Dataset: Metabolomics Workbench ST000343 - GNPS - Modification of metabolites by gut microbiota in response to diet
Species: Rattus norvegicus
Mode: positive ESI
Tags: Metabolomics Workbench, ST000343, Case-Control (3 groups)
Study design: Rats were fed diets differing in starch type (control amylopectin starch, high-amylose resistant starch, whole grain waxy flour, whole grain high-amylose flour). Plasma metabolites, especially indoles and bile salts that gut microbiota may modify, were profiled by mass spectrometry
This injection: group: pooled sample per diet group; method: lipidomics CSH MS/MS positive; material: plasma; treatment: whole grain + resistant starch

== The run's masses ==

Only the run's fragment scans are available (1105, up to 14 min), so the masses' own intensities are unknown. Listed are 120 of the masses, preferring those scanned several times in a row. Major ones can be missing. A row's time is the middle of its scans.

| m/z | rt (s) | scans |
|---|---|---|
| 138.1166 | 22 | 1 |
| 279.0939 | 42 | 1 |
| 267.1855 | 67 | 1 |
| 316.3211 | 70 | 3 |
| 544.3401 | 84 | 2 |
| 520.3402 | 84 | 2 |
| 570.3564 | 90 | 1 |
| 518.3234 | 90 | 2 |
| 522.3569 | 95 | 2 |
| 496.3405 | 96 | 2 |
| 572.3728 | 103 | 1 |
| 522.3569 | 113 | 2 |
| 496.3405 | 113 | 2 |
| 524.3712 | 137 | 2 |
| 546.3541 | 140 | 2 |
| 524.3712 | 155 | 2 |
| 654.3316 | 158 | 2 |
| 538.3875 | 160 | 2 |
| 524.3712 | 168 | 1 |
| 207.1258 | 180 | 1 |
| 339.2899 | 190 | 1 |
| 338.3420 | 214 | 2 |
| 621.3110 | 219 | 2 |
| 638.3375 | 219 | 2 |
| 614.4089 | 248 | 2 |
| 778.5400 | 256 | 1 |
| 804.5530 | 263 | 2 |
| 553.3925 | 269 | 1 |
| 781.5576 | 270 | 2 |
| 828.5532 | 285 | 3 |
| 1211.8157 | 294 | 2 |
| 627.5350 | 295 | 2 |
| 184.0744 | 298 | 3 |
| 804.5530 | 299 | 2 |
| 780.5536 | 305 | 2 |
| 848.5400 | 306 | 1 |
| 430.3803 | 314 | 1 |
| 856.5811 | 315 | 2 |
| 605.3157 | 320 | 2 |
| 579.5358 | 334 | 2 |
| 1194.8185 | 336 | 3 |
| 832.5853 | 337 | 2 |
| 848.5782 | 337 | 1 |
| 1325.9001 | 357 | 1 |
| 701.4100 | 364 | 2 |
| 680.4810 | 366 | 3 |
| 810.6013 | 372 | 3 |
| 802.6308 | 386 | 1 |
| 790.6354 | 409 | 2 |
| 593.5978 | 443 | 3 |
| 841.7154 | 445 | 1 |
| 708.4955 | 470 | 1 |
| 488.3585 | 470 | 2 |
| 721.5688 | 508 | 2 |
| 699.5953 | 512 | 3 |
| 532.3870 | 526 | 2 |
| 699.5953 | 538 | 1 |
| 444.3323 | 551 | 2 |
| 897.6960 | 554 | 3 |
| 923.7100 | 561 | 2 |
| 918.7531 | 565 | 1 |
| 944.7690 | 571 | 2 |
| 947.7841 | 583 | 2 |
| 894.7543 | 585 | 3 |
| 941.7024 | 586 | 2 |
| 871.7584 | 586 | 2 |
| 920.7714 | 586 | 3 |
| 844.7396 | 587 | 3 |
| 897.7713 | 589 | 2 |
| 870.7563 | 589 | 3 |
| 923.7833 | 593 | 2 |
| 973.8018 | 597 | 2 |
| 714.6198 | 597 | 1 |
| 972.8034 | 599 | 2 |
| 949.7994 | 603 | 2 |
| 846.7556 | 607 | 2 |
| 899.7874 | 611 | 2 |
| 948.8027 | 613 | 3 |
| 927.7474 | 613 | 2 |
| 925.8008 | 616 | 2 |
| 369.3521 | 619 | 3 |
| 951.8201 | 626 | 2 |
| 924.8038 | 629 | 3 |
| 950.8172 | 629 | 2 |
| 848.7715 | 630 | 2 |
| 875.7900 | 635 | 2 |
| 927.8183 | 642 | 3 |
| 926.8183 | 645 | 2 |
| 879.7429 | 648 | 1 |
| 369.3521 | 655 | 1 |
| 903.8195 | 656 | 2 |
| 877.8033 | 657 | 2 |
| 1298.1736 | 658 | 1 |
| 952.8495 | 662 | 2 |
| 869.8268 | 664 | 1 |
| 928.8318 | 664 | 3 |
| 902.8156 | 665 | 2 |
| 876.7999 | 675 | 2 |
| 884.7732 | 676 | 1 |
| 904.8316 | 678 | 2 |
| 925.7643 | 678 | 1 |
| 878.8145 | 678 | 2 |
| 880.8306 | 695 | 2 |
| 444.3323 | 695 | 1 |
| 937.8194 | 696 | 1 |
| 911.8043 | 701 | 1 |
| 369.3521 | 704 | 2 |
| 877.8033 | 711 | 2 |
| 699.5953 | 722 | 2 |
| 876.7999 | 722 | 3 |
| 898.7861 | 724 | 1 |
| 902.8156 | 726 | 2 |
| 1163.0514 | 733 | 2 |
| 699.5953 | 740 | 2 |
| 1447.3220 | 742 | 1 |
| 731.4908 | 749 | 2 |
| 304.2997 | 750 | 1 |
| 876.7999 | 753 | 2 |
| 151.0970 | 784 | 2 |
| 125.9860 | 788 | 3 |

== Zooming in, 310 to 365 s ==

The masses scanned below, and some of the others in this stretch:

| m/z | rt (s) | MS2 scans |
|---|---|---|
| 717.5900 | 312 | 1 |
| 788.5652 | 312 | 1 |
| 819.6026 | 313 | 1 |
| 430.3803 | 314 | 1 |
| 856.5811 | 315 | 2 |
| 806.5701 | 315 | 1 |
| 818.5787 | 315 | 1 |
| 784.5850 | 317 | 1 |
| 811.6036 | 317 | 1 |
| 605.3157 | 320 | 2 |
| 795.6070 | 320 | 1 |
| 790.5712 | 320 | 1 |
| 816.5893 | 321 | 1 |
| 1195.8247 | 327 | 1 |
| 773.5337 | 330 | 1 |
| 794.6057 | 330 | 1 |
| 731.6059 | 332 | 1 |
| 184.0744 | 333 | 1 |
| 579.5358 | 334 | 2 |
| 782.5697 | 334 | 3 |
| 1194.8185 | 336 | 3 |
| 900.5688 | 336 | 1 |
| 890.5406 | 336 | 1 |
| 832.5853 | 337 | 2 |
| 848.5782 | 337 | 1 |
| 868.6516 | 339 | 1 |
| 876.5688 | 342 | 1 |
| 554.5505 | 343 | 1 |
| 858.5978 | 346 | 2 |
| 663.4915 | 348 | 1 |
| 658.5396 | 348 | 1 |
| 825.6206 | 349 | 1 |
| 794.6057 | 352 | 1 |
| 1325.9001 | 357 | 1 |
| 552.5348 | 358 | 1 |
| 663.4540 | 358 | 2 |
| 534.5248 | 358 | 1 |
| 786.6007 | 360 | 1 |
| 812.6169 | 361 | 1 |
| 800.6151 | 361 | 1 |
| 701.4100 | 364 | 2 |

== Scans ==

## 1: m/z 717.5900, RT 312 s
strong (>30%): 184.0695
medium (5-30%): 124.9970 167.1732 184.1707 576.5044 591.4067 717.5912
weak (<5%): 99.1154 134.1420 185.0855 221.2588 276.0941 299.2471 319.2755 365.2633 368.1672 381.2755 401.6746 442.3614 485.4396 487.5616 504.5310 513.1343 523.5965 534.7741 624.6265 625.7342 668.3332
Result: Ion formula C40H82N2O6P+; adduct and structure open.

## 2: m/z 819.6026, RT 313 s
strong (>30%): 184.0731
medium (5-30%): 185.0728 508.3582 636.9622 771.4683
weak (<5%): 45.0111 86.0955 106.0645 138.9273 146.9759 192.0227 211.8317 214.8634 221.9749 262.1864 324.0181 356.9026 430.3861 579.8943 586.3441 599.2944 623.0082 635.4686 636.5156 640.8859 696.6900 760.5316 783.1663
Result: Tentatively the lipid SM 42:7;O3 (C47H83N2O7P, [M+H]+).
Peak formulas, by exact mass:
- 184.0731 = C5H15NO4P+
- 86.0955 = C5H12N+

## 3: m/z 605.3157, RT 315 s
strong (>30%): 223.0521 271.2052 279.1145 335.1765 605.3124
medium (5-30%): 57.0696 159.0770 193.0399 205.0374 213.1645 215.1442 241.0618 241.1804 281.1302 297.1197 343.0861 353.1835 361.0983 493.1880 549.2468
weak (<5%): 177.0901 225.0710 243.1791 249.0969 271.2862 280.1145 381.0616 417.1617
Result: Level 3: C33H50O6P2 | [M+H]+ | Bis (2,4-di-tert-butylphenyl) pentaerythritol diphosphite or isomer | CC(C)(C)c1ccc(OP2OCC3(CO2)COP(Oc2ccc(C(C)(C)C)cc2C(C)(C)C)OC3)c(C(C)(C)C)c1.
Peak formulas, by exact mass:
- 605.3124 = C33H51O6P2+ (precursor)
- 335.1765 = C19H28O3P+
- 279.1145 = C15H20O3P+
- 271.2052 = C19H27O+
- 223.0521 = C11H12O3P+

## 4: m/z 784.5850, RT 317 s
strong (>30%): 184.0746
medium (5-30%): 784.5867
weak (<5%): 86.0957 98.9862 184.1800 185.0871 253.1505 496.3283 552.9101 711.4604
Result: Tentatively the lipid PC 36:3 (C44H82NO8P, [M+H]+).
Peak formulas, by exact mass:
- 784.5867 = C44H83NO8P+ (precursor)
- 86.0957 = C5H12N+

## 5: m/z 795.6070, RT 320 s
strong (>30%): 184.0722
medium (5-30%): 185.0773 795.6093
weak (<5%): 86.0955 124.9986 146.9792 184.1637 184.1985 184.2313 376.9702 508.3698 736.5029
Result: Best ion formula, uncertain: C46H85NO7P+. What was isolated is the M+1 isotope of that ion.

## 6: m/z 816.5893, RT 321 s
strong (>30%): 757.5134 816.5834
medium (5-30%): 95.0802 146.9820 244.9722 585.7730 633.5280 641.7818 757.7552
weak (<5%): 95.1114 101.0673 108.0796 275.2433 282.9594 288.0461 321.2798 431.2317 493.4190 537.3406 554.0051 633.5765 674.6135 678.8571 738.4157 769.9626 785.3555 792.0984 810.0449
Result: Tentatively the lipid PC O-38:5 (C46H84NO7P, [M+Na]+). A better scan would help confirm this.
Peak formulas, by exact mass:
- 816.5834 = C46H84NNaO7P+ (precursor)
- 757.5134 = C43H75NaO7P+
- 633.5765 = C39H78NaO4+
- 146.9820 = C2H5NaO4P+
- 108.0796 = C7H10N+

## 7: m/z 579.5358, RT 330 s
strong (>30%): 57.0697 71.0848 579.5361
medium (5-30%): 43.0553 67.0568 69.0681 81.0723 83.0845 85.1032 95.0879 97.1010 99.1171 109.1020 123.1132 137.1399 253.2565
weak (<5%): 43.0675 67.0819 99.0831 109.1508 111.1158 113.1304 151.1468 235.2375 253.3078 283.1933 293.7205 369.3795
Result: Best ion formula, uncertain: C37H71O4+. A better scan would help confirm this.

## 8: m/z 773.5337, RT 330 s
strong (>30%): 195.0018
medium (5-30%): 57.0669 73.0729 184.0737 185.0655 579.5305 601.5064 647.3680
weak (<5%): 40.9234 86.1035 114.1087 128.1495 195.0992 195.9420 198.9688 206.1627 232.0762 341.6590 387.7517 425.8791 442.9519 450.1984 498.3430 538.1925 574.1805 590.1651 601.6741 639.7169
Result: Best ion formula, uncertain: C40H79NaO10P+.
Peak formulas, by exact mass:
- 579.5305 = C35H72NaO4+
- 195.0018 = C3H9NaO6P+
- 185.0655 = C5H13O7+

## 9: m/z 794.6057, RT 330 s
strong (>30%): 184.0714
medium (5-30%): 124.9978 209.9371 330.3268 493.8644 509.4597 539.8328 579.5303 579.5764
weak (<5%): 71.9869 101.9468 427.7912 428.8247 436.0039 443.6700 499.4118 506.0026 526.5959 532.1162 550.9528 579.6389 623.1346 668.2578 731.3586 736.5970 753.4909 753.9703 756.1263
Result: Level 3: PC O-38:5 | C46H84NO7P | [M+H]+.
Peak formulas, by exact mass:
- 736.5970 = C44H83NO5P+

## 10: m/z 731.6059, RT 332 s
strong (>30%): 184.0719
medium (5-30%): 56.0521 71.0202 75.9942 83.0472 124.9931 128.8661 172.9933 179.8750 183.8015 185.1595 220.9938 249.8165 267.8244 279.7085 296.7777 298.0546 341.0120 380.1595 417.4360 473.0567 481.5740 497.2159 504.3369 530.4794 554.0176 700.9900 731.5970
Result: [M+H]+ of SM 36:1;O2, C41H83N2O6P (rule-based lipid annotation).
Peak formulas, by exact mass:
- 731.5970 = C41H84N2O6P+ (precursor)
- 184.0719 = C5H15NO4P+

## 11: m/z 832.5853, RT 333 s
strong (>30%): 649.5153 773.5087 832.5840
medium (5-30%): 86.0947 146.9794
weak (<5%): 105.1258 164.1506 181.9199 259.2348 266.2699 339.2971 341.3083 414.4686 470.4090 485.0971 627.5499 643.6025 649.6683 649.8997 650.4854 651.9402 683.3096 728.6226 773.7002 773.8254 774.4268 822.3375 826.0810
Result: Best ion formula, uncertain: C46H84NNaO8P+. A better scan would help confirm this.
Peak formulas, by exact mass:
- 832.5840 = C46H84NNaO8P+ (precursor)
- 773.5087 = C43H75NaO8P+
- 650.4854 = C36H70NNaO5P+
- 643.6025 = C43H79O3+
- 627.5499 = C45H71O+

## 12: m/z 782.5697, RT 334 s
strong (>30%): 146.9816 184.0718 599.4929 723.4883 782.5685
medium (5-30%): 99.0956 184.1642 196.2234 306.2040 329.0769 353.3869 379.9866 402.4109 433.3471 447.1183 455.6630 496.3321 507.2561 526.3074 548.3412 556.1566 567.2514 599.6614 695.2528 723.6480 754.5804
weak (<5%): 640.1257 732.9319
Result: Likely formula C44H80NO8P ([M+H]+, ion C44H81NO8P+). Class: Glycerophospholipids.
Peak formulas, by exact mass:
- 782.5685 = C44H81NO8P+ (precursor)
- 329.0769 = C14H18O7P+
- 184.0718 = C5H15NO4P+

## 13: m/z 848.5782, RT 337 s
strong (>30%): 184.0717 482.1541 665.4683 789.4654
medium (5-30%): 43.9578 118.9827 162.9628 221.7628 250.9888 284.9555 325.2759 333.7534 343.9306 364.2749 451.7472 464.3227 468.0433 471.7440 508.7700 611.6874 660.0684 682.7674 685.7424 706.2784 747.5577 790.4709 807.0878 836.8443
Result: Best ion formula, uncertain: C48H83NO9P+. A better scan would help confirm this.

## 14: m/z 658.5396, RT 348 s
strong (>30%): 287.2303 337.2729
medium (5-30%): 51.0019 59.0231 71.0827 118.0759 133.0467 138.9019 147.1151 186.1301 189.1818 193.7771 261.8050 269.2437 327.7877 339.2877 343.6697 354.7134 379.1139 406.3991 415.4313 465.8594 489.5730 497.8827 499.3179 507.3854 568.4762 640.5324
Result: Best ion formula, uncertain: C41H72NO5+.

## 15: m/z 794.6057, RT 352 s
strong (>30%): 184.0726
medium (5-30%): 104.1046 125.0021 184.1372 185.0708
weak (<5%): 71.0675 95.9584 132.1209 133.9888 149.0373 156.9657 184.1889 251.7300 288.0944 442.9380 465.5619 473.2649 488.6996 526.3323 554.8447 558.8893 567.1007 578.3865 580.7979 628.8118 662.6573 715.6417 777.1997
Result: ether phosphatidylcholine; PC O-38:5; C46H84NO7P; [M+H]+.
Peak formulas, by exact mass:
- 184.0726 = C5H15NO4P+

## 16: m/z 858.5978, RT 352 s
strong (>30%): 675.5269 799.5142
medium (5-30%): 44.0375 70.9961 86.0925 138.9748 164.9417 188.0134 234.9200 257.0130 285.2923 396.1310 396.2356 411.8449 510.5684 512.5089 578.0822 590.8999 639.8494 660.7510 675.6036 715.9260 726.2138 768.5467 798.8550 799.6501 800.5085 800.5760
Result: Best ion formula, uncertain: C48H86NNaO8P+.

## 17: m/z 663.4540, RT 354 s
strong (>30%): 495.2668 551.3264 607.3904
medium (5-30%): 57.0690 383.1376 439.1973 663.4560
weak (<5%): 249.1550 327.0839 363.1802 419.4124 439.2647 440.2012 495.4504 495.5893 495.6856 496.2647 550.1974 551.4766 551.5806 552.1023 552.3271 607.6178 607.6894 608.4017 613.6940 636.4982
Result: Tris(2,4-di-tert-butylphenyl)phosphate, C42H63O4P, [M+H]+, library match (level 2). SMILES CC(C)(C)c1ccc(OP(=O)(Oc2ccc(C(C)(C)C)cc2C(C)(C)C)Oc2ccc(C(C)(C)C)cc2C(C)(C)C)c(C(C)(C)C)c1. Compound class: Organic acids and derivatives / Organic phosphoric acids and derivatives.
Peak formulas, by exact mass:
- 663.4560 = C42H64O4P+ (precursor)
- 607.3904 = C38H56O4P+
- 551.3264 = C34H48O4P+

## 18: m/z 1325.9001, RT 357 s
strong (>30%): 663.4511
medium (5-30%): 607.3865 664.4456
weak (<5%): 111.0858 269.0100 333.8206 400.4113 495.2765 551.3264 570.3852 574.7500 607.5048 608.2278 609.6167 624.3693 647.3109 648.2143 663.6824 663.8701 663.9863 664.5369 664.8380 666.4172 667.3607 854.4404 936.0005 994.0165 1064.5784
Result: Best ion formula, uncertain: C84H127O8P2+. Another ion of the same compound would help confirm this. Some main peaks are unassigned, so the spectrum may be mixed.

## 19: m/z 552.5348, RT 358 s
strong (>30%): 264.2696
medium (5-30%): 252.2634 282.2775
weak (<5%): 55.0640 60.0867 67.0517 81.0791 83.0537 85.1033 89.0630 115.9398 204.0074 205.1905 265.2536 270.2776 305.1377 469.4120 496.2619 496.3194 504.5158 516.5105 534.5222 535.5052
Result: The fragments point to ceramide: Cer 18:1;O2/17:0, C35H69NO3, [M+H]+.
Peak formulas, by exact mass:
- 534.5222 = C35H68NO2+
- 282.2775 = C18H36NO+

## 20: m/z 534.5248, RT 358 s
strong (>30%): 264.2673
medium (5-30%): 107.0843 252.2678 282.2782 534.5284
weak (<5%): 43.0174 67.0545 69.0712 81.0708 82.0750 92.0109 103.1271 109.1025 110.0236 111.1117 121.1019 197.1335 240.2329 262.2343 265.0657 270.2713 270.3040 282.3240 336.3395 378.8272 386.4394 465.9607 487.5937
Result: Appears at about the same time as scan 19, and the two masses fit one molecule, C35H69NO3, as [M+H]+ there and [M+H-H2O]+ here. Lipid: Cer 18:1;O2/17:0 (C35H69NO3, [M+H-H2O]+).
Peak formulas, by exact mass:
- 534.5284 = C35H68NO2+ (precursor)
- 282.2782 = C18H36NO+
- 264.2673 = C18H34N+
- 252.2678 = C17H34N+
- 107.0843 = C8H11+
- 67.0545 = C5H7+

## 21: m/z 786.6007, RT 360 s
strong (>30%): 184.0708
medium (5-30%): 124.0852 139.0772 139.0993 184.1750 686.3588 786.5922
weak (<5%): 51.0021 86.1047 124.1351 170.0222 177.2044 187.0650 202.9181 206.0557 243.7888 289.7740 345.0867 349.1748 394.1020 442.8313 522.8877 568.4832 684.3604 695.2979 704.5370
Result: Best ion formula, uncertain: C44H85NO8P+.

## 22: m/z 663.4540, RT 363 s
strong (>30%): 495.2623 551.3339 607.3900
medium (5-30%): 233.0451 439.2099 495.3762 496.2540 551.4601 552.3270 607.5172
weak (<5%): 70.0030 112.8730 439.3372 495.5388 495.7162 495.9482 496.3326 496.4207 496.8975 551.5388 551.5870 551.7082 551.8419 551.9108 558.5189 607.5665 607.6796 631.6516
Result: Ion formula C42H64O4P+; adduct and structure open. A better scan would help confirm this.

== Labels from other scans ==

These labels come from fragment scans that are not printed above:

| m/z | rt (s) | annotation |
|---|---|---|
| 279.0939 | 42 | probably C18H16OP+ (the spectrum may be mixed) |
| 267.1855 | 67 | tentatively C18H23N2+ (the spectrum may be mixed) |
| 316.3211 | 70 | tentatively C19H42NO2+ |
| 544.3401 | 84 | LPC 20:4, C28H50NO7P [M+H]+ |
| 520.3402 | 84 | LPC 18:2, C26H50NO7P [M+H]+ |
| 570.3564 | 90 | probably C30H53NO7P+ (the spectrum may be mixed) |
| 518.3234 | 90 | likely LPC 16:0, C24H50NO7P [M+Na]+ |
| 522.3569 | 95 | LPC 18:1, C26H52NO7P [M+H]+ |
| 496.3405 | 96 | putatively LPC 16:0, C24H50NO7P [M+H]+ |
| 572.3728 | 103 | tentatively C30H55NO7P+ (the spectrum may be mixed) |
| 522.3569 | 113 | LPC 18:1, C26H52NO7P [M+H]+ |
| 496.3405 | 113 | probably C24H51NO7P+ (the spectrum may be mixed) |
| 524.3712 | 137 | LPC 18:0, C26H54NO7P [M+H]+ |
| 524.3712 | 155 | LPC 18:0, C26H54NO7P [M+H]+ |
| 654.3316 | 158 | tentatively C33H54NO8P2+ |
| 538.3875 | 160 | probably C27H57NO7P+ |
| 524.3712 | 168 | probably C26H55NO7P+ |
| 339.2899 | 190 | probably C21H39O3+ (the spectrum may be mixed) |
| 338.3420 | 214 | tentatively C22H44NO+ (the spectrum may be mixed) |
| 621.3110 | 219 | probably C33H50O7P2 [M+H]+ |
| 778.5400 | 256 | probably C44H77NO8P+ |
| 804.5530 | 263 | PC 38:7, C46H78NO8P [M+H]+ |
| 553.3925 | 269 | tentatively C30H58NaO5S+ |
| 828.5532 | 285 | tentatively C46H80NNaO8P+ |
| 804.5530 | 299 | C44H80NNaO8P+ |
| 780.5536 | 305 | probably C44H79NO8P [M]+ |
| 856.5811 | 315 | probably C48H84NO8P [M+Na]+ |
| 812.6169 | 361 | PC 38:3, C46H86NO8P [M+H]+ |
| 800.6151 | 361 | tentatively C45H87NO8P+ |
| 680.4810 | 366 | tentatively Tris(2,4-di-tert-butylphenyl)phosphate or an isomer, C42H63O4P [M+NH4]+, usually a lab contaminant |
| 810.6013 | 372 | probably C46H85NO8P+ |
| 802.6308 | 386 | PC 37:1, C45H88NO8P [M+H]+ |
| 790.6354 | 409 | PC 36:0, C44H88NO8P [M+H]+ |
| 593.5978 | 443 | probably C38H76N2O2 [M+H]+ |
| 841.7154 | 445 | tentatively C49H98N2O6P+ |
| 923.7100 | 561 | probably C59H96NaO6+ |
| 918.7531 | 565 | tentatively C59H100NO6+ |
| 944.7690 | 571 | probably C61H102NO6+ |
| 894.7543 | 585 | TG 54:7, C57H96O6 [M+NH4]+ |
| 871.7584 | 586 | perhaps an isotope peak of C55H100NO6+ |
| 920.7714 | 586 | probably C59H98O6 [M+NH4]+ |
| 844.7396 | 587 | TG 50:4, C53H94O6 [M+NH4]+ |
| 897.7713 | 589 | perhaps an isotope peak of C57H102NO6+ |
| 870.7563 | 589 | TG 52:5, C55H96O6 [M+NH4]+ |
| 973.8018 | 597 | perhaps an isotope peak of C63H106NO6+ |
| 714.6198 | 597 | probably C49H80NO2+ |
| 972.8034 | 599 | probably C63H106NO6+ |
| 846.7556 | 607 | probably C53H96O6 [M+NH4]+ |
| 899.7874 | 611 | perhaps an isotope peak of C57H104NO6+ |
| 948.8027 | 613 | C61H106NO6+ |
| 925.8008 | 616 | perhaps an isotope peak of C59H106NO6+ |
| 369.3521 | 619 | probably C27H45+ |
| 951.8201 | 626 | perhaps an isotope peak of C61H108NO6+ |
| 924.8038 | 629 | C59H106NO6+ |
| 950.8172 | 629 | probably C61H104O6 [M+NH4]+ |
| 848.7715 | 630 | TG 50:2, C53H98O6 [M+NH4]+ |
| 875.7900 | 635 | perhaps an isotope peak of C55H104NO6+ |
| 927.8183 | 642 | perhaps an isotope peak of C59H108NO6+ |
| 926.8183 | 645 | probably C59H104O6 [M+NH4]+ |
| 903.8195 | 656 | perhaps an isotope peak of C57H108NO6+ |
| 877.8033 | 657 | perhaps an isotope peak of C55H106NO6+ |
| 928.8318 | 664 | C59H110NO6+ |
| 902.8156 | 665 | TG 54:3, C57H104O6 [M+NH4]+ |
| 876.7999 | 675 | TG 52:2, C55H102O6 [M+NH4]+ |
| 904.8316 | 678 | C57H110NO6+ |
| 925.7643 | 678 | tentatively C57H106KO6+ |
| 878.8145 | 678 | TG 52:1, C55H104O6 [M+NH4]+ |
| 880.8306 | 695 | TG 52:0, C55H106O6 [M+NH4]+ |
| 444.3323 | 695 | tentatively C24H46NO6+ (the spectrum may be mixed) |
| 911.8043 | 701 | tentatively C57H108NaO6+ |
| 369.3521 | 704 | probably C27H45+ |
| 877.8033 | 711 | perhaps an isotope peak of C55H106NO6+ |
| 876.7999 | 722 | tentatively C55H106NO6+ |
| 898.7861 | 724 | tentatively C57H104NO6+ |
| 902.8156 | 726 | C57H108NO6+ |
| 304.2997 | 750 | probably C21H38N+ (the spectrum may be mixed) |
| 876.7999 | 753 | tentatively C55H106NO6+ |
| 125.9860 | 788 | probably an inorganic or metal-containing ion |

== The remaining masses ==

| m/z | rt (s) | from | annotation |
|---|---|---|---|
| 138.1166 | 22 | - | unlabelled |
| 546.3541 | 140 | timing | probably [M+Na]+ of the molecule that gives 524.3712 (LPC 18:0) |
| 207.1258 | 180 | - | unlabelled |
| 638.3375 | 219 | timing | probably [M+NH4]+ of the molecule that gives 621.3110 (C33H50O7P2) |
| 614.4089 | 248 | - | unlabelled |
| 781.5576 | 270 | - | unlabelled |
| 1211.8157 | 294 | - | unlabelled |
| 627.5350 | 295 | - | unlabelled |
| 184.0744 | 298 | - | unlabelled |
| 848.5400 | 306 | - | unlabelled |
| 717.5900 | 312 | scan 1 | probably C40H82N2O6P+ |
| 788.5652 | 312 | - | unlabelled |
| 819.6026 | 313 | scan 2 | tentatively SM 42:7;O3, C47H83N2O7P [M+H]+ |
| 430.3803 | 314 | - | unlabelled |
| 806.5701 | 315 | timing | probably [M+Na]+ of the molecule that gives 784.5850 (tentatively PC 36:3) |
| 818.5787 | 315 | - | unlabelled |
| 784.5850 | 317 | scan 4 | tentatively PC 36:3, C44H82NO8P [M+H]+ |
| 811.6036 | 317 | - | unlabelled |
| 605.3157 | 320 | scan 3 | tentatively Bis (2,4-di-tert-butylphenyl) pentaerythritol diphosphite or an isomer, C33H50O6P2 [M+H]+, usually a lab contaminant |
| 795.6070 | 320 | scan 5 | perhaps an isotope peak of C46H85NO7P+ |
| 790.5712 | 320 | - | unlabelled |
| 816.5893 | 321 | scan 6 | tentatively PC O-38:5, C46H84NO7P [M+Na]+ |
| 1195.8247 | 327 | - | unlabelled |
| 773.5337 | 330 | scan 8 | tentatively C40H79NaO10P+ |
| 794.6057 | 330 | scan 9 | PC O-38:5, C46H84NO7P [M+H]+ |
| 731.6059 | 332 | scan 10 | SM 36:1;O2, C41H83N2O6P [M+H]+ |
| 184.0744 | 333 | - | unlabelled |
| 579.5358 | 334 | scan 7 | tentatively C37H71O4+ |
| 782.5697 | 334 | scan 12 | probably C44H80NO8P [M+H]+ |
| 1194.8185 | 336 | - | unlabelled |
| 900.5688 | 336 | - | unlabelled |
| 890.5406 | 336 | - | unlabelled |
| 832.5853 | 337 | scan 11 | tentatively C46H84NNaO8P+ |
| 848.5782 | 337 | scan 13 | tentatively C48H83NO9P+ |
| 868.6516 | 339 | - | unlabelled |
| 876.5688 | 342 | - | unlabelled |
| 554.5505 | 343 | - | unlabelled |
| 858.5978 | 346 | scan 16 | tentatively C48H86NNaO8P+ |
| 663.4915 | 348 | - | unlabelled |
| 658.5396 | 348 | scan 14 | tentatively C41H72NO5+ |
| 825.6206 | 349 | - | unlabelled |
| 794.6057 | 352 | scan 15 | PC O-38:5, C46H84NO7P [M+H]+ |
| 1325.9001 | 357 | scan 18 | tentatively C84H127O8P2+ (the spectrum may be mixed) |
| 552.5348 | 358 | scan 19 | Cer 18:1;O2/17:0, C35H69NO3 [M+H]+ |
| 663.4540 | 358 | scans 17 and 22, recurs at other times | putatively Tris(2,4-di-tert-butylphenyl)phosphate, C42H63O4P [M+H]+, usually a lab contaminant (perhaps background, or a peak's tail) |
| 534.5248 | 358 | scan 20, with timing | probably [M+H-H2O]+ of the molecule that gives 552.5348 (Cer 18:1;O2/17:0) |
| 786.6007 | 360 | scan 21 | tentatively C44H85NO8P+ |
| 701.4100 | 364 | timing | probably [M+K]+ of the molecule that gives 680.4810 (tentatively Tris(2,4-di-tert-butylphenyl)phosphate or an isomer), usually a lab contaminant |
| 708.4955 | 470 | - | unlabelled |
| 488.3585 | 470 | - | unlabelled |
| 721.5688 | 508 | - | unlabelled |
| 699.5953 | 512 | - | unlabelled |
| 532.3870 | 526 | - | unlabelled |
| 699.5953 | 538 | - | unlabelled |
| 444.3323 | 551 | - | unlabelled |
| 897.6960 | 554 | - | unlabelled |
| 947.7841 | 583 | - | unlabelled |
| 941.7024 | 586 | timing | probably [M+K]+ of the molecule that gives 920.7714 (C59H98O6) |
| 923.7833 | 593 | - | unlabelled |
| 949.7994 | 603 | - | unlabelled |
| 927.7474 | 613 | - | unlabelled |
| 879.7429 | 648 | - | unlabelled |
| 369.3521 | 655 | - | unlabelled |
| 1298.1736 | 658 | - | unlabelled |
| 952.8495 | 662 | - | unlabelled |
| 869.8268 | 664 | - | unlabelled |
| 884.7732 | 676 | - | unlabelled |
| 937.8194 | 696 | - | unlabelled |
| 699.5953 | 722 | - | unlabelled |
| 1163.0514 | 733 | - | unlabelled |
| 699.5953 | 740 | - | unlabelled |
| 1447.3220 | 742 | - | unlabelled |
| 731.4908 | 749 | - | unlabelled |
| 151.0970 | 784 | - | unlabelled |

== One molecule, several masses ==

- At 137 s, 2 masses probably come from one molecule, LPC 18:0 (C26H54NO7P): 524.3712 [M+H]+ and 546.3541 [M+Na]+.
- At 219 s, 2 masses probably come from one molecule, C33H50O7P2: 621.3110 [M+H]+ and 638.3375 [M+NH4]+.
- At 317 s, 2 masses probably come from one molecule, tentatively PC 36:3 (C44H82NO8P): 784.5850 [M+H]+ and 806.5701 [M+Na]+.
- At 358 s, 2 masses probably come from one molecule, Cer 18:1;O2/17:0 (C35H69NO3): 552.5348 [M+H]+ and 534.5248 [M+H-H2O]+.
- At 366 s, 2 masses probably come from one molecule, tentatively Tris(2,4-di-tert-butylphenyl)phosphate or an isomer (C42H63O4P), usually a lab contaminant: 680.4810 [M+NH4]+ and 701.4100 [M+K]+.
- At 586 s, 2 masses probably come from one molecule, C59H98O6: 920.7714 [M+NH4]+ and 941.7024 [M+K]+.